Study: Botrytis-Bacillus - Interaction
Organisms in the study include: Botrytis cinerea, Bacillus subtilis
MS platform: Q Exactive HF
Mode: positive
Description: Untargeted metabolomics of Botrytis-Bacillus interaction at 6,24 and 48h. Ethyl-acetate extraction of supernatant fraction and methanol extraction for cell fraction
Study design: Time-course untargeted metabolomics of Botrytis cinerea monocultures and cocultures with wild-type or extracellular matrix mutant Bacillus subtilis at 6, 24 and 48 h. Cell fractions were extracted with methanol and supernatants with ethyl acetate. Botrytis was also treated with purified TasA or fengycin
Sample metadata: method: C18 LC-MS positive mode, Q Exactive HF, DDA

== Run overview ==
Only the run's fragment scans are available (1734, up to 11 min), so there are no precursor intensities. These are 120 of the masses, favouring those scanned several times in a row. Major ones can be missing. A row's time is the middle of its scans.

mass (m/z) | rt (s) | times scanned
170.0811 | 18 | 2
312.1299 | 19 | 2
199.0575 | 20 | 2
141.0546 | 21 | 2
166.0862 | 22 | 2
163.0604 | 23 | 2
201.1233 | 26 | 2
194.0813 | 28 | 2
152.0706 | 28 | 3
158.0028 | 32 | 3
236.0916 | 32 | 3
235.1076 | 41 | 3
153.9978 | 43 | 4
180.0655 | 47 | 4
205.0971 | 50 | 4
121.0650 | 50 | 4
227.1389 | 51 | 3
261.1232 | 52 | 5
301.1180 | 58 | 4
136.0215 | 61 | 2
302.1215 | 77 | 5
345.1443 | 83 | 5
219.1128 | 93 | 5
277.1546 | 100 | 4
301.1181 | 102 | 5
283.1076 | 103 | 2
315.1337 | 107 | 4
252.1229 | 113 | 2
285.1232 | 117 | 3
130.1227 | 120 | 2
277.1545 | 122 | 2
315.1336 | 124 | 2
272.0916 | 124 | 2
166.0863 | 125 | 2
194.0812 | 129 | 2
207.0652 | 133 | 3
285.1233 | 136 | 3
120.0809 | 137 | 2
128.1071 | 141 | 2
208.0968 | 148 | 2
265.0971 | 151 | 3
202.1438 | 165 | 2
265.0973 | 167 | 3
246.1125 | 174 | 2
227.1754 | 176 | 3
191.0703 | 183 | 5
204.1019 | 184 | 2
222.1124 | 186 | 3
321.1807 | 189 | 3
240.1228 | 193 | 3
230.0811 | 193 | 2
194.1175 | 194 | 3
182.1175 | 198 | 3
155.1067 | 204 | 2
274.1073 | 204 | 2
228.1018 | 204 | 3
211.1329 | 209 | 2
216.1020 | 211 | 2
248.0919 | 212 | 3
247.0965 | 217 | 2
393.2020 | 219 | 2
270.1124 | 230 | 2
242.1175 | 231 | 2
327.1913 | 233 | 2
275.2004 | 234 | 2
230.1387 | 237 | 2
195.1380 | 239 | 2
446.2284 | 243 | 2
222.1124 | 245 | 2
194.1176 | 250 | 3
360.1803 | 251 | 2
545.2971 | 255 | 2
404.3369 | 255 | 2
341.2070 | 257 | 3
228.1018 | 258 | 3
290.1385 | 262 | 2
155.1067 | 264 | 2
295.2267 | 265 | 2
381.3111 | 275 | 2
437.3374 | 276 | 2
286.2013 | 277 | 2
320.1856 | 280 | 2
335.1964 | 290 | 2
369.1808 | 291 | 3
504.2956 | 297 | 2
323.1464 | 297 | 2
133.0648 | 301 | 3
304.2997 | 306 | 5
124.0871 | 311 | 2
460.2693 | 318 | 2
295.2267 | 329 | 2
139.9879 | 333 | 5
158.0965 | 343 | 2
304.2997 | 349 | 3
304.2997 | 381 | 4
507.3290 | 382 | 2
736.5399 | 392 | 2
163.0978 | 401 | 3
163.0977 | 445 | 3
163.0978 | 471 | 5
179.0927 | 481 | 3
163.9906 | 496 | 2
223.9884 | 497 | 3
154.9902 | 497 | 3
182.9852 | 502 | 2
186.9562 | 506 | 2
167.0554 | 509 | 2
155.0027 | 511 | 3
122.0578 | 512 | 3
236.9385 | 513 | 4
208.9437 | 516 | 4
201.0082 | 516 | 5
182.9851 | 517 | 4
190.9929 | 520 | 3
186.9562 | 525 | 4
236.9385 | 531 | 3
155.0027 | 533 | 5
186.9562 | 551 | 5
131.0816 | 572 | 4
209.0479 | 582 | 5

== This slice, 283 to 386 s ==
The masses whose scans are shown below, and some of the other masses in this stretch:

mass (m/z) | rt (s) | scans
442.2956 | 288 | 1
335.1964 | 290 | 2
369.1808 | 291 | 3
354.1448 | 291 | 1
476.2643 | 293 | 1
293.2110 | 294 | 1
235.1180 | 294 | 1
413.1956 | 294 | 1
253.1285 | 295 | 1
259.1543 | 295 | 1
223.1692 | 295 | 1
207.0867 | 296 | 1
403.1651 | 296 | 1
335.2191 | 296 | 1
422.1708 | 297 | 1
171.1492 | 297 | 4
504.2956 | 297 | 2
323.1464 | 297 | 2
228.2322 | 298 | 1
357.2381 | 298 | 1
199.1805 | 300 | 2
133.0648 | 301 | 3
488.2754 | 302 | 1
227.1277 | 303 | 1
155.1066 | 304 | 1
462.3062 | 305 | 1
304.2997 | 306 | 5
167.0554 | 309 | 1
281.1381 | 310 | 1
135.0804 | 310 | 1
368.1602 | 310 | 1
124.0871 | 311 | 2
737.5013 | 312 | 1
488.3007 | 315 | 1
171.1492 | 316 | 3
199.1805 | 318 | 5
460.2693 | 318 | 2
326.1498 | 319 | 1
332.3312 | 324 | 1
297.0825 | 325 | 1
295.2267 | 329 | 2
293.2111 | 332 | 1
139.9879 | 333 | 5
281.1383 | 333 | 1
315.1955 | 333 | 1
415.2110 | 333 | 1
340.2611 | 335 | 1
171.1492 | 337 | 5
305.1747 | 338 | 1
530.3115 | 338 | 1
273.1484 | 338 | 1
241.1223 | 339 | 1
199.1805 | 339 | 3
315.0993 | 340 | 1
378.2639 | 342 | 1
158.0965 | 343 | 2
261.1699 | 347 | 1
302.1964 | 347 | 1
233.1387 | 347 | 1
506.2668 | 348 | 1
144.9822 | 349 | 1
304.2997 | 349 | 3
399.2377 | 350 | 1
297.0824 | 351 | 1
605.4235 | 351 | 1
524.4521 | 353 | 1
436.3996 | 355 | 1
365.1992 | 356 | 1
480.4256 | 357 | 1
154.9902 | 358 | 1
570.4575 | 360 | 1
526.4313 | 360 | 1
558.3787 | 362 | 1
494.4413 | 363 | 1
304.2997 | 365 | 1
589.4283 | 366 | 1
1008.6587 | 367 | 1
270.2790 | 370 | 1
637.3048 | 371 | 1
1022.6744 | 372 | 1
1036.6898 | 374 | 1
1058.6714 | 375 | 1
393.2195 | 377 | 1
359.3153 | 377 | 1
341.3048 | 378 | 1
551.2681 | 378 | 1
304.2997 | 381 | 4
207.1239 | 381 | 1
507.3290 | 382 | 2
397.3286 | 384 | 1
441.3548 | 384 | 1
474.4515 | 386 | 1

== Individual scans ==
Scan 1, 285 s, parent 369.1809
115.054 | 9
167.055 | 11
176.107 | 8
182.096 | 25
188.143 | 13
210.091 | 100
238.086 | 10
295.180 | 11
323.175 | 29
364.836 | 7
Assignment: Ion C21H25N2O4+, likely [M+H]+ of C21H24N2O4; structure open. Estimated probability 0.97. Likely class: Carboxylic acids and derivatives.
Annotated peaks:
- 115.054 = C9H7+
- 176.107 = C11H14NO+
- 182.096 = C13H12N+
- 188.143 = C13H18N+
- 210.091 = C14H12NO+
- 238.086 = C15H12NO2+
- 295.180 = C19H23N2O+ (loss of C2H2O3)
- 323.175 = C20H23N2O2+ (loss of CH2O2)

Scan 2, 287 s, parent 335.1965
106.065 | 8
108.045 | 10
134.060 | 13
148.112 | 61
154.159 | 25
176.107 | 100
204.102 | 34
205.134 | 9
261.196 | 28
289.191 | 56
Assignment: Ion C18H27N2O4+, likely [M+H]+ of C18H26N2O4; structure open. Estimated probability 0.86. Likely class: Carboxylic acids and derivatives.
Annotated peaks:
- 106.065 = C7H8N+
- 108.045 = C6H6NO+
- 134.060 = C8H8NO+
- 148.112 = C10H14N+
- 154.159 = C10H20N+
- 176.107 = C11H14NO+
- 204.102 = C12H14NO2+
- 205.134 = C12H17N2O+
- 289.191 = C17H25N2O2+ (loss of CH2O2)

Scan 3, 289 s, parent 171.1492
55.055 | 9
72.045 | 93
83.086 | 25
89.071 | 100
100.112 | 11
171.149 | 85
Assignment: Ion C9H19N2O+, likely [M+H]+ of C9H18N2O; structure open. Estimated probability 0.90.
Chance of each structure for C9H18N2O [M+H]+:
- 3-Cyclohexyl-1,1-dimethylurea, CN(C)C(=O)NC1CCCCC1, p=0.28
- not listed, p=0.72
Annotated peaks:
- 55.055 = C4H7+
- 72.045 = C3H6NO+ (loss of C6H13N)
- 83.086 = C6H11+ (loss of C3H8N2O)
- 89.071 = C3H9N2O+ (loss of C6H10)
- 100.112 = C6H14N+ (loss of C3H5NO)
- 171.149 = C9H19N2O+ (precursor)

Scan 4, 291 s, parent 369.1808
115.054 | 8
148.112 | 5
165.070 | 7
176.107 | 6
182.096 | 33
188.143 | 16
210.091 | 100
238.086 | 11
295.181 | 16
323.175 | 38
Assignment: Ion C21H25N2O4+, likely [M+H]+ of C21H24N2O4; structure open. Estimated probability 0.98. Likely class: Carboxylic acids and derivatives.
Annotated peaks:
- 115.054 = C9H7+
- 148.112 = C10H14N+
- 165.070 = C13H9+
- 176.107 = C11H14NO+
- 182.096 = C13H12N+
- 188.143 = C13H18N+
- 210.091 = C14H12NO+
- 238.086 = C15H12NO2+
- 295.181 = C19H23N2O+ (loss of C2H2O3)

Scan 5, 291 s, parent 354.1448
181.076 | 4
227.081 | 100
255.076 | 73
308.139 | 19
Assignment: [M+H]+ of C19H19N3O4, probably CC(=O)c1nc(C(=O)NC(C(=O)O)C(C)C)cc2c1[nH]c1ccccc12. Estimated probability 0.73. Likely class: Harmala alkaloids.
Chance of each structure for C19H19N3O4 [M+H]+:
- CC(=O)c1nc(C(=O)NC(C(=O)O)C(C)C)cc2c1[nH]c1ccccc12, p=0.73
- not listed, p=0.27
Annotated peaks:
- 181.076 = C12H9N2+
- 227.081 = C13H11N2O2+
- 255.076 = C14H11N2O3+ (loss of C5H9NO)
- 308.139 = C18H18N3O2+ (loss of CH2O2)

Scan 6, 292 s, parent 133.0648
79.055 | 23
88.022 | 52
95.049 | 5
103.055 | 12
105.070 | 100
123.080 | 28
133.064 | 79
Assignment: The ion is C9H9O+. Estimated probability 1.00.
Annotated peaks:
- 79.055 = C6H7+ (loss of C3H2O)
- 95.049 = C6H7O+ (loss of C3H2)
- 103.055 = C8H7+ (loss of CH2O)
- 105.070 = C8H9+ (loss of CO)
- 133.064 = C9H9O+ (precursor)

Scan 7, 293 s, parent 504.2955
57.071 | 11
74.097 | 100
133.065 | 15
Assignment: Formula candidates: C28H42NO7+, score 0.63. Under C28H42NO7+: peaks explained: 133.065 C9H9O+, 57.071 C4H9+.

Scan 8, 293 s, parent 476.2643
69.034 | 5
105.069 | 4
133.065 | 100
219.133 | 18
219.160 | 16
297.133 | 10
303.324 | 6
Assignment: Tentative composition C26H38NO7+. Estimated probability 0.53.
Annotated peaks:
- 69.034 = C4H5O+
- 133.065 = C9H9O+
- 219.160 = C11H23O4+
- 297.133 = C15H21O6+

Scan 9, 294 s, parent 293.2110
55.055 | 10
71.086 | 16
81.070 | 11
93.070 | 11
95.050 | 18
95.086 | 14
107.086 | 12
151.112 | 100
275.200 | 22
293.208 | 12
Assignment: The ion is C18H29O3+. Estimated probability 1.00.
Annotated peaks:
- 55.055 = C4H7+
- 71.086 = C5H11+
- 81.070 = C6H9+
- 93.070 = C7H9+
- 95.050 = C6H7O+
- 95.086 = C7H11+
- 107.086 = C8H11+
- 151.112 = C10H15O+
- 293.208 = C18H29O3+ (precursor)

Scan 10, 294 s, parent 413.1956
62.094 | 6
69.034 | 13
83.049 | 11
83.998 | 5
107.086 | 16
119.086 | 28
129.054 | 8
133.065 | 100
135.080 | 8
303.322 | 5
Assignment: Tentative composition C24H29O6+. Estimated probability 0.66.
Annotated peaks:
- 69.034 = C4H5O+
- 83.049 = C5H7O+
- 107.086 = C8H11+
- 119.086 = C9H11+
- 129.054 = C6H9O3+
- 133.065 = C9H9O+
- 135.080 = C9H11O+

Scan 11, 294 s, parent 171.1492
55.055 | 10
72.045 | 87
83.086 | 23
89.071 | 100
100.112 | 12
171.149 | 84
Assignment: Ion C9H19N2O+, likely [M+H]+ of C9H18N2O; structure open. Estimated probability 0.90.
Chance of each structure for C9H18N2O [M+H]+:
- 3-Cyclohexyl-1,1-dimethylurea, CN(C)C(=O)NC1CCCCC1, p=0.28
- not listed, p=0.72
Annotated peaks:
- 55.055 = C4H7+
- 72.045 = C3H6NO+ (loss of C6H13N)
- 83.086 = C6H11+ (loss of C3H8N2O)
- 89.071 = C3H9N2O+ (loss of C6H10)
- 100.112 = C6H14N+ (loss of C3H5NO)
- 171.149 = C9H19N2O+ (precursor)

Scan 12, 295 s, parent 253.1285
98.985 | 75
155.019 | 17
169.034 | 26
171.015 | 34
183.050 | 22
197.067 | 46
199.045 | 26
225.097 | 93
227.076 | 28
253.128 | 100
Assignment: Neutral losses: C2H4 to 225.097, C4H8 to 197.067.

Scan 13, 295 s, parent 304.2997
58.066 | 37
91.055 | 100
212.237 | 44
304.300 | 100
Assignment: [M]+ of C21H38N: Benzododecinium, CCCCCCCCCCCC[N+](C)(C)Cc1ccccc1, or an isomer much like it. Estimated probability 0.97. Likely class: Benzene and substituted derivatives.
Annotated peaks:
- 58.066 = C3H8N+
- 91.055 = C7H7+
- 212.237 = C14H30N+ (loss of C7H8)
- 304.300 = C21H38N+ (precursor)

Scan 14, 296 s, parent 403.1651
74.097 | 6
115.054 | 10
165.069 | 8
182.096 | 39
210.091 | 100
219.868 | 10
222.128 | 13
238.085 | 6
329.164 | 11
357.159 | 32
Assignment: Ion C24H23N2O4+, likely [M+H]+ of C24H22N2O4; structure open. Estimated probability 0.86.
Annotated peaks:
- 74.097 = C4H12N+
- 115.054 = C9H7+
- 165.069 = C13H9+
- 182.096 = C13H12N+
- 210.091 = C14H12NO+
- 222.128 = C16H16N+

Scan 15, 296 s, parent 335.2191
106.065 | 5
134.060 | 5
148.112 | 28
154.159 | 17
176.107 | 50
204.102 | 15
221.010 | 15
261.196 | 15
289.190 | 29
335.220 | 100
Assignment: Fragments with one fitting formula: 148.112 C10H14N+, 106.065 C7H8N+.

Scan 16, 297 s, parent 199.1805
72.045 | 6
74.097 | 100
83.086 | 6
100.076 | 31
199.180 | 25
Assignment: Ion C11H23N2O+, likely [M+H]+ of C11H22N2O; structure open. Estimated probability 0.96.
Chance of each structure for C11H22N2O [M+H]+:
- 3-cyclohexyl-1,1-diethylurea, CCN(CC)C(=O)NC1CCCCC1, p=0.20
- not listed, p=0.80
Annotated peaks:
- 72.045 = C3H6NO+
- 74.097 = C4H12N+
- 83.086 = C6H11+
- 100.076 = C5H10NO+ (loss of C6H13N)
- 199.180 = C11H23N2O+ (precursor)

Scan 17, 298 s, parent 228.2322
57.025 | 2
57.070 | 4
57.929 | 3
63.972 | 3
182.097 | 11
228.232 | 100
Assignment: Tentative composition C14H30NO+.

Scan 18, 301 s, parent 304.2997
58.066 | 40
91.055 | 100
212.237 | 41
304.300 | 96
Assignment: [M]+ of C21H38N: Benzododecinium, CCCCCCCCCCCC[N+](C)(C)Cc1ccccc1, or an isomer much like it. Estimated probability 0.97. Likely class: Benzene and substituted derivatives.
Annotated peaks:
- 58.066 = C3H8N+
- 91.055 = C7H7+
- 212.237 = C14H30N+ (loss of C7H8)
- 304.300 = C21H38N+ (precursor)

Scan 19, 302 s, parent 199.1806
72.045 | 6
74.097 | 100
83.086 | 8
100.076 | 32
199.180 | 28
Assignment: Ion C11H23N2O+, likely [M+H]+ of C11H22N2O; structure open. Estimated probability 0.96. Likely class: Organic carbonic acids and derivatives.
Chance of each structure for C11H22N2O [M+H]+:
- 3-cyclohexyl-1,1-diethylurea, CCN(CC)C(=O)NC1CCCCC1, p=0.20
- not listed, p=0.80
Annotated peaks:
- 72.045 = C3H6NO+
- 74.097 = C4H12N+
- 83.086 = C6H11+
- 100.076 = C5H10NO+ (loss of C6H13N)
- 199.180 = C11H23N2O+ (precursor)

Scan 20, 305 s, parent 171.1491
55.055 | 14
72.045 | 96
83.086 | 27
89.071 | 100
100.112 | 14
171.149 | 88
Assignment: Ion C9H19N2O+, likely [M+H]+ of C9H18N2O; structure open. Estimated probability 0.90.
Chance of each structure for C9H18N2O [M+H]+:
- 3-Cyclohexyl-1,1-dimethylurea, CN(C)C(=O)NC1CCCCC1, p=0.28
- not listed, p=0.72
Annotated peaks:
- 55.055 = C4H7+
- 72.045 = C3H6NO+ (loss of C6H13N)
- 83.086 = C6H11+ (loss of C3H8N2O)
- 89.071 = C3H9N2O+ (loss of C6H10)
- 100.112 = C6H14N+ (loss of C3H5NO)
- 171.149 = C9H19N2O+ (precursor)

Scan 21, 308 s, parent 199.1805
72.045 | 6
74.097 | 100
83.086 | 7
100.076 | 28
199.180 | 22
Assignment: Ion C11H23N2O+, likely [M+H]+ of C11H22N2O; structure open. Estimated probability 0.96. Likely class: Organic carbonic acids and derivatives.
Chance of each structure for C11H22N2O [M+H]+:
- 3-cyclohexyl-1,1-diethylurea, CCN(CC)C(=O)NC1CCCCC1, p=0.20
- not listed, p=0.80
Annotated peaks:
- 72.045 = C3H6NO+
- 74.097 = C4H12N+
- 83.086 = C6H11+
- 100.076 = C5H10NO+ (loss of C6H13N)
- 199.180 = C11H23N2O+ (precursor)

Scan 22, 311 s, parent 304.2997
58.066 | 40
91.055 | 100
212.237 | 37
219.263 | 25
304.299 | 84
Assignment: [M]+ of C21H38N: Benzododecinium, CCCCCCCCCCCC[N+](C)(C)Cc1ccccc1, or an isomer much like it. Estimated probability 0.96.
Annotated peaks:
- 58.066 = C3H8N+
- 91.055 = C7H7+
- 212.237 = C14H30N+ (loss of C7H8)
- 304.299 = C21H38N+ (precursor)

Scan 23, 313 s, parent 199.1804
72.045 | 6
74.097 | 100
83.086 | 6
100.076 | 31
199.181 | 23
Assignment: Ion C11H23N2O+, likely [M+H]+ of C11H22N2O; structure open. Estimated probability 0.96. Likely class: Organic carbonic acids and derivatives.
Chance of each structure for C11H22N2O [M+H]+:
- 3-cyclohexyl-1,1-diethylurea, CCN(CC)C(=O)NC1CCCCC1, p=0.20
- not listed, p=0.80
Annotated peaks:
- 72.045 = C3H6NO+
- 74.097 = C4H12N+
- 83.086 = C6H11+
- 100.076 = C5H10NO+ (loss of C6H13N)
- 199.181 = C11H23N2O+ (precursor)

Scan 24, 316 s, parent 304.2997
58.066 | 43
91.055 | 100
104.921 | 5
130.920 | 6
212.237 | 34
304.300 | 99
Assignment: [M]+ of C21H38N: Benzododecinium, CCCCCCCCCCCC[N+](C)(C)Cc1ccccc1, or an isomer much like it. Estimated probability 0.97. Likely class: Benzene and substituted derivatives.
Annotated peaks:
- 58.066 = C3H8N+
- 91.055 = C7H7+
- 212.237 = C14H30N+ (loss of C7H8)
- 304.300 = C21H38N+ (precursor)

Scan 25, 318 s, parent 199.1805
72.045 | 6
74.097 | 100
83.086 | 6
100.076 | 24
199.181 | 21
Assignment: Ion C11H23N2O+, likely [M+H]+ of C11H22N2O; structure open. Estimated probability 0.96. Likely class: Organic carbonic acids and derivatives.
Chance of each structure for C11H22N2O [M+H]+:
- 3-cyclohexyl-1,1-diethylurea, CCN(CC)C(=O)NC1CCCCC1, p=0.20
- not listed, p=0.80
Annotated peaks:
- 72.045 = C3H6NO+
- 74.097 = C4H12N+
- 83.086 = C6H11+
- 100.076 = C5H10NO+ (loss of C6H13N)
- 199.181 = C11H23N2O+ (precursor)

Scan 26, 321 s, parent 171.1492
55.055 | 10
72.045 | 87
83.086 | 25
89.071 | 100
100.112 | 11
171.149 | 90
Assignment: Ion C9H19N2O+, likely [M+H]+ of C9H18N2O; structure open. Estimated probability 0.90.
Chance of each structure for C9H18N2O [M+H]+:
- 3-Cyclohexyl-1,1-dimethylurea, CN(C)C(=O)NC1CCCCC1, p=0.28
- not listed, p=0.72
Annotated peaks:
- 55.055 = C4H7+
- 72.045 = C3H6NO+ (loss of C6H13N)
- 83.086 = C6H11+ (loss of C3H8N2O)
- 89.071 = C3H9N2O+ (loss of C6H10)
- 100.112 = C6H14N+ (loss of C3H5NO)
- 171.149 = C9H19N2O+ (precursor)

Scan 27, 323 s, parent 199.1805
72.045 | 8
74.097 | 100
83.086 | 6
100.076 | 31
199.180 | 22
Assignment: Ion C11H23N2O+, likely [M+H]+ of C11H22N2O; structure open. Estimated probability 0.96. Likely class: Organic carbonic acids and derivatives.
Chance of each structure for C11H22N2O [M+H]+:
- 3-cyclohexyl-1,1-diethylurea, CCN(CC)C(=O)NC1CCCCC1, p=0.20
- not listed, p=0.80
Annotated peaks:
- 72.045 = C3H6NO+
- 74.097 = C4H12N+
- 83.086 = C6H11+
- 100.076 = C5H10NO+ (loss of C6H13N)
- 199.180 = C11H23N2O+ (precursor)

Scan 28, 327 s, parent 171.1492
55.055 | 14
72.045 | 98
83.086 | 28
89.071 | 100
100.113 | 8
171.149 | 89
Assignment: Ion C9H19N2O+, likely [M+H]+ of C9H18N2O; structure open. Estimated probability 0.90.
Chance of each structure for C9H18N2O [M+H]+:
- 3-Cyclohexyl-1,1-dimethylurea, CN(C)C(=O)NC1CCCCC1, p=0.28
- not listed, p=0.72
Annotated peaks:
- 55.055 = C4H7+
- 72.045 = C3H6NO+ (loss of C6H13N)
- 83.086 = C6H11+ (loss of C3H8N2O)
- 89.071 = C3H9N2O+ (loss of C6H10)
- 100.113 = C6H14N+ (loss of C3H5NO)
- 171.149 = C9H19N2O+ (precursor)

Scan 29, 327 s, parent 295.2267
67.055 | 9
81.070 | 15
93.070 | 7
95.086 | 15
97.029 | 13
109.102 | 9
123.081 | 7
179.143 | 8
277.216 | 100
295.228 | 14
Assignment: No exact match. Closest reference: 5-[(8aS)-2,5,5,8a-tetramethyl-3-oxo-4a,6,7,8-tetrahydro-4H-naphthalen-1-yl]-3-methylpentanoic acid, CC(CC=C1C(C)C(=O)CC2C(C)(C)CCCC12C)CC(=O)O ([M+H]+ 321.2424), shifted by -26.0157 (-C2H2). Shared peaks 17, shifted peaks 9. Formula C18H30O3, [M+H]+. The link is tentative.
Annotated peaks:
- 67.055 = C5H7+
- 81.070 = C6H9+
- 93.070 = C7H9+
- 95.086 = C7H11+
- 109.102 = C8H13+
- 179.143 = C12H19O+
- 277.216 = C18H29O2+ (loss of H2O)
- 295.228 = C18H31O3+ (precursor)

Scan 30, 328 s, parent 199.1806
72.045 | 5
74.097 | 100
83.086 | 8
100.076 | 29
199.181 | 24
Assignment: Ion C11H23N2O+, likely [M+H]+ of C11H22N2O; structure open. Estimated probability 0.96.
Chance of each structure for C11H22N2O [M+H]+:
- 3-cyclohexyl-1,1-diethylurea, CCN(CC)C(=O)NC1CCCCC1, p=0.20
- not listed, p=0.80
Annotated peaks:
- 72.045 = C3H6NO+
- 74.097 = C4H12N+
- 83.086 = C6H11+
- 100.076 = C5H10NO+ (loss of C6H13N)
- 199.181 = C11H23N2O+ (precursor)

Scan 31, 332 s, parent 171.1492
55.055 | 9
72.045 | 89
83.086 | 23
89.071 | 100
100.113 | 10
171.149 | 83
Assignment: Ion C9H19N2O+, likely [M+H]+ of C9H18N2O; structure open. Estimated probability 0.90.
Chance of each structure for C9H18N2O [M+H]+:
- 3-Cyclohexyl-1,1-dimethylurea, CN(C)C(=O)NC1CCCCC1, p=0.28
- not listed, p=0.72
Annotated peaks:
- 55.055 = C4H7+
- 72.045 = C3H6NO+ (loss of C6H13N)
- 83.086 = C6H11+ (loss of C3H8N2O)
- 89.071 = C3H9N2O+ (loss of C6H10)
- 100.113 = C6H14N+ (loss of C3H5NO)
- 171.149 = C9H19N2O+ (precursor)

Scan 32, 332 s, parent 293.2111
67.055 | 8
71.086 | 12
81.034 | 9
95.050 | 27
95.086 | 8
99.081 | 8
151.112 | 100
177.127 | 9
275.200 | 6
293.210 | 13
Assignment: The ion is C18H29O3+. Estimated probability 1.00.
Annotated peaks:
- 67.055 = C5H7+
- 71.086 = C5H11+
- 81.034 = C5H5O+
- 95.050 = C6H7O+
- 95.086 = C7H11+
- 99.081 = C6H11O+
- 151.112 = C10H15O+
- 177.127 = C12H17O+
- 275.200 = C18H27O2+ (loss of H2O)
- 293.210 = C18H29O3+ (precursor)

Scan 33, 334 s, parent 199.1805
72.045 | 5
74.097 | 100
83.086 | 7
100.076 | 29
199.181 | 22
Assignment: Ion C11H23N2O+, likely [M+H]+ of C11H22N2O; structure open. Estimated probability 0.96. Likely class: Organic carbonic acids and derivatives.
Chance of each structure for C11H22N2O [M+H]+:
- 3-cyclohexyl-1,1-diethylurea, CCN(CC)C(=O)NC1CCCCC1, p=0.20
- not listed, p=0.80
Annotated peaks:
- 72.045 = C3H6NO+
- 74.097 = C4H12N+
- 83.086 = C6H11+
- 100.076 = C5H10NO+ (loss of C6H13N)
- 199.181 = C11H23N2O+ (precursor)

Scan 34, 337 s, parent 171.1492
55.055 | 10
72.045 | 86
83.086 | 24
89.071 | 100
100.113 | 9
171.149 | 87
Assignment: Ion C9H19N2O+, likely [M+H]+ of C9H18N2O; structure open. Estimated probability 0.90.
Chance of each structure for C9H18N2O [M+H]+:
- 3-Cyclohexyl-1,1-dimethylurea, CN(C)C(=O)NC1CCCCC1, p=0.28
- not listed, p=0.72
Annotated peaks:
- 55.055 = C4H7+
- 72.045 = C3H6NO+ (loss of C6H13N)
- 83.086 = C6H11+ (loss of C3H8N2O)
- 89.071 = C3H9N2O+ (loss of C6H10)
- 100.113 = C6H14N+ (loss of C3H5NO)
- 171.149 = C9H19N2O+ (precursor)

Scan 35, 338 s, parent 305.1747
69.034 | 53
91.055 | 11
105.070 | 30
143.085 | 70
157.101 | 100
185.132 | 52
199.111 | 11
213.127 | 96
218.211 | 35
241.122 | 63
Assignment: The ion is C18H25O4+. Estimated probability 0.99.
Annotated peaks:
- 69.034 = C4H5O+
- 91.055 = C7H7+
- 105.070 = C8H9+
- 143.085 = C11H11+
- 157.101 = C12H13+
- 185.132 = C14H17+
- 213.127 = C15H17O+ (loss of C3H8O3)
- 241.122 = C16H17O2+

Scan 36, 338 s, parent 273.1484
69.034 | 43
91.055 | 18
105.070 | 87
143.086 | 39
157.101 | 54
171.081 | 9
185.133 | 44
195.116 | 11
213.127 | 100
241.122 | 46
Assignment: The ion is C17H21O3+. Estimated probability 0.99.
Annotated peaks:
- 69.034 = C4H5O+
- 91.055 = C7H7+
- 105.070 = C8H9+
- 143.086 = C11H11+
- 157.101 = C12H13+
- 171.081 = C12H11O+
- 185.133 = C14H17+ (loss of C3H4O3)
- 213.127 = C15H17O+ (loss of C2H4O2)
- 241.122 = C16H17O2+ (loss of CH4O)

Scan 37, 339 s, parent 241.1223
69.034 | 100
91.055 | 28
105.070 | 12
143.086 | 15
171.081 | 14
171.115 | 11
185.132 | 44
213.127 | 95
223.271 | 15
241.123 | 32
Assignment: The ion is C16H17O2+. Estimated probability 1.00.
Annotated peaks:
- 69.034 = C4H5O+
- 91.055 = C7H7+
- 105.070 = C8H9+
- 143.086 = C11H11+ (loss of C5H6O2)
- 171.081 = C12H11O+ (loss of C4H6O)
- 185.132 = C14H17+ (loss of C2O2)
- 213.127 = C15H17O+ (loss of CO)
- 241.123 = C16H17O2+ (precursor)

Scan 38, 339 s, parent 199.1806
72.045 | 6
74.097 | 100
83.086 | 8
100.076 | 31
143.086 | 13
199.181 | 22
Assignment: Ion C11H23N2O+, likely [M+H]+ of C11H22N2O; structure open. Estimated probability 0.95. Likely class: Organic carbonic acids and derivatives.
Chance of each structure for C11H22N2O [M+H]+:
- 3-cyclohexyl-1,1-diethylurea, CCN(CC)C(=O)NC1CCCCC1, p=0.20
- not listed, p=0.80
Annotated peaks:
- 72.045 = C3H6NO+
- 74.097 = C4H12N+
- 83.086 = C6H11+
- 100.076 = C5H10NO+ (loss of C6H13N)
- 199.181 = C11H23N2O+ (precursor)

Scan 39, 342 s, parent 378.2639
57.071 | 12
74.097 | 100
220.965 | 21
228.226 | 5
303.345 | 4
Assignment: The ion is C22H36NO4+. Estimated probability 0.99.
Chance of each structure for C22H35NO4 [M+H]+:
- p-nitrophenyl palmitate, CCCCCCCCCCCCCCCC(=O)Oc1ccc([N+](=O)[O-])cc1, p=0.10
- 4-[11-(butylamino)-11-oxoundecoxy]benzoic acid, CCCCNC(=O)CCCCCCCCCCOc1ccc(C(=O)O)cc1, p=0.04
- pentadecyl 4-nitrobenzoate, CCCCCCCCCCCCCCCOC(=O)c1ccc([N+](=O)[O-])cc1, p=0.04
- not listed, p=0.82
Annotated peaks:
- 57.071 = C4H9+
- 74.097 = C4H12N+

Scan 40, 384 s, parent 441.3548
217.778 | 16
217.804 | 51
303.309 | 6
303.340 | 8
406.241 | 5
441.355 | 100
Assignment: The ion is C24H50NaO5+. This ion alone may not settle the call.

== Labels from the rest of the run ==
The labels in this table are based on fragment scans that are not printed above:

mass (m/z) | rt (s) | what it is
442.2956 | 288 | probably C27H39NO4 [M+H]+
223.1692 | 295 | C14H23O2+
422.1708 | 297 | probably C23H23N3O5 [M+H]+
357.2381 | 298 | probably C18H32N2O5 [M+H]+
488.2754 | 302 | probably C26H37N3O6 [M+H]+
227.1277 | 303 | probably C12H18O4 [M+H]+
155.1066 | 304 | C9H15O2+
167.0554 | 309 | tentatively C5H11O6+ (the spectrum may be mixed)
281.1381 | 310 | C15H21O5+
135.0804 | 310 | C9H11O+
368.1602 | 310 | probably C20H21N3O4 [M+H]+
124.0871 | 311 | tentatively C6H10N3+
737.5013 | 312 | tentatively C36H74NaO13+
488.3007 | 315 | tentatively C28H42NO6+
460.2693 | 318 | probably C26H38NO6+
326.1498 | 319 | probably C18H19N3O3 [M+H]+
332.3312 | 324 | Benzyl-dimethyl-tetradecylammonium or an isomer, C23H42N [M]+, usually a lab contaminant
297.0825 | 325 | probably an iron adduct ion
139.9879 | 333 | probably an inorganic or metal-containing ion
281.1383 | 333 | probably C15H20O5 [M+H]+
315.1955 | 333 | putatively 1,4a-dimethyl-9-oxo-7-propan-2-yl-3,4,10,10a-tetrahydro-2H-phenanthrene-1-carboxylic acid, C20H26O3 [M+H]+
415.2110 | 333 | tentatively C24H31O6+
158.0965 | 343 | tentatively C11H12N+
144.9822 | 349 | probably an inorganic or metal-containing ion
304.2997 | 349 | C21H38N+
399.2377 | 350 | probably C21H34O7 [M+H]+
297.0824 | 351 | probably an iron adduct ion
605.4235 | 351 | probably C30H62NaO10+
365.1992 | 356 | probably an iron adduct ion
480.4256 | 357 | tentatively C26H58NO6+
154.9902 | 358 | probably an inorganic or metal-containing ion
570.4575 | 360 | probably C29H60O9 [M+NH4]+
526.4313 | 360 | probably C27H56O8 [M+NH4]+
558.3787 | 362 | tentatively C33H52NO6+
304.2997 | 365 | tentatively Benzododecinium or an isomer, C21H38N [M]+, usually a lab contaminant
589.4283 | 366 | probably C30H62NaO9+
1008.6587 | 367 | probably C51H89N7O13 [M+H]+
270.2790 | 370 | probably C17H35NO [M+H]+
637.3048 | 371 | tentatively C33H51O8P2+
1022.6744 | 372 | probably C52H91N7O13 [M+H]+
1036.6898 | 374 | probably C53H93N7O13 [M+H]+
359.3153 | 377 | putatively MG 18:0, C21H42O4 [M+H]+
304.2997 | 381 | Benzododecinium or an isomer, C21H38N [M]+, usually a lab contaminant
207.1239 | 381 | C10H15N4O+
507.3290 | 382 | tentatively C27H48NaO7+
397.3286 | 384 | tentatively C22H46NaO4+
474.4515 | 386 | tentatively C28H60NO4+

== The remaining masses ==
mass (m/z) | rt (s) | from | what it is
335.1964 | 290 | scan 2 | probably C18H26N2O4 [M+H]+
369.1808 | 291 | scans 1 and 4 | probably C21H24N2O4 [M+H]+
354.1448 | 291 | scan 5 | likely CC(=O)c1nc(C(=O)NC(C(=O)O)C(C)C)cc2c1[nH]c1ccccc12, C19H19N3O4 [M+H]+
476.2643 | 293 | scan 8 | tentatively C26H38NO7+
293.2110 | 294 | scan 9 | C18H29O3+
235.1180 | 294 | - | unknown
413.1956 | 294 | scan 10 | tentatively C24H29O6+
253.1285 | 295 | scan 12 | unknown
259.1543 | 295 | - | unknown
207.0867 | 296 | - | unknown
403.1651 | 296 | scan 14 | probably C24H22N2O4 [M+H]+
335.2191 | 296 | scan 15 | unknown
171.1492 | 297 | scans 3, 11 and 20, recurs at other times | probably C9H18N2O [M+H]+ (perhaps background, or a peak's tail)
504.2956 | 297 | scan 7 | unknown
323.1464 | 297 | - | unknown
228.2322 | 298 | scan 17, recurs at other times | tentatively C14H30NO+ (perhaps background, or a peak's tail)
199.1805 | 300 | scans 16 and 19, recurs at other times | probably C11H22N2O [M+H]+ (perhaps background, or a peak's tail)
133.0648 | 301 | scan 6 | C9H9O+
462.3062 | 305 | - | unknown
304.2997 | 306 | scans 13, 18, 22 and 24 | Benzododecinium or an isomer, C21H38N [M]+, usually a lab contaminant
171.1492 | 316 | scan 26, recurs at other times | probably C9H18N2O [M+H]+ (perhaps background, or a peak's tail)
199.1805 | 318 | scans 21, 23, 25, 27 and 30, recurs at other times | probably C11H22N2O [M+H]+ (perhaps background, or a peak's tail)
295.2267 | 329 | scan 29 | probably C18H30O3 [M+H]+
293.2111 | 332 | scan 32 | C18H29O3+
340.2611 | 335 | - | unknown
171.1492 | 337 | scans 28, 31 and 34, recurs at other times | probably C9H18N2O [M+H]+ (perhaps background, or a peak's tail)
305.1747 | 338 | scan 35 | C18H25O4+
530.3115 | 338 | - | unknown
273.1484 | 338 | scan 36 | C17H21O3+
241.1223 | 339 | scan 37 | C16H17O2+
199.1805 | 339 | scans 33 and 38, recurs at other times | probably C11H22N2O [M+H]+ (perhaps background, or a peak's tail)
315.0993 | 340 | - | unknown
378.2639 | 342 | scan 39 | C22H36NO4+
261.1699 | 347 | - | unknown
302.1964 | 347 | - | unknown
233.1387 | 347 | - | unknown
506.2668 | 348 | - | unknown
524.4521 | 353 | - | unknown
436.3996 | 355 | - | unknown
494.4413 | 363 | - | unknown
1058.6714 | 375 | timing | probably [M+Na]+ of the molecule that gives 1036.6898 (C53H93N7O13)
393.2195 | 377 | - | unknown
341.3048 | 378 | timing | probably [M+H-H2O]+ of the molecule that gives 359.3153 (putatively MG 18:0)
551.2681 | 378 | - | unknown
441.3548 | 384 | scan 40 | probably C24H50NaO5+

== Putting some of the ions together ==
- At 374 s, 2 masses probably come from one molecule, C53H93N7O13: 1036.6898 [M+H]+ and 1058.6714 [M+Na]+.
- At 377 s, 2 masses probably come from one molecule, putatively MG 18:0 (C21H42O4): 359.3153 [M+H]+ and 341.3048 [M+H-H2O]+.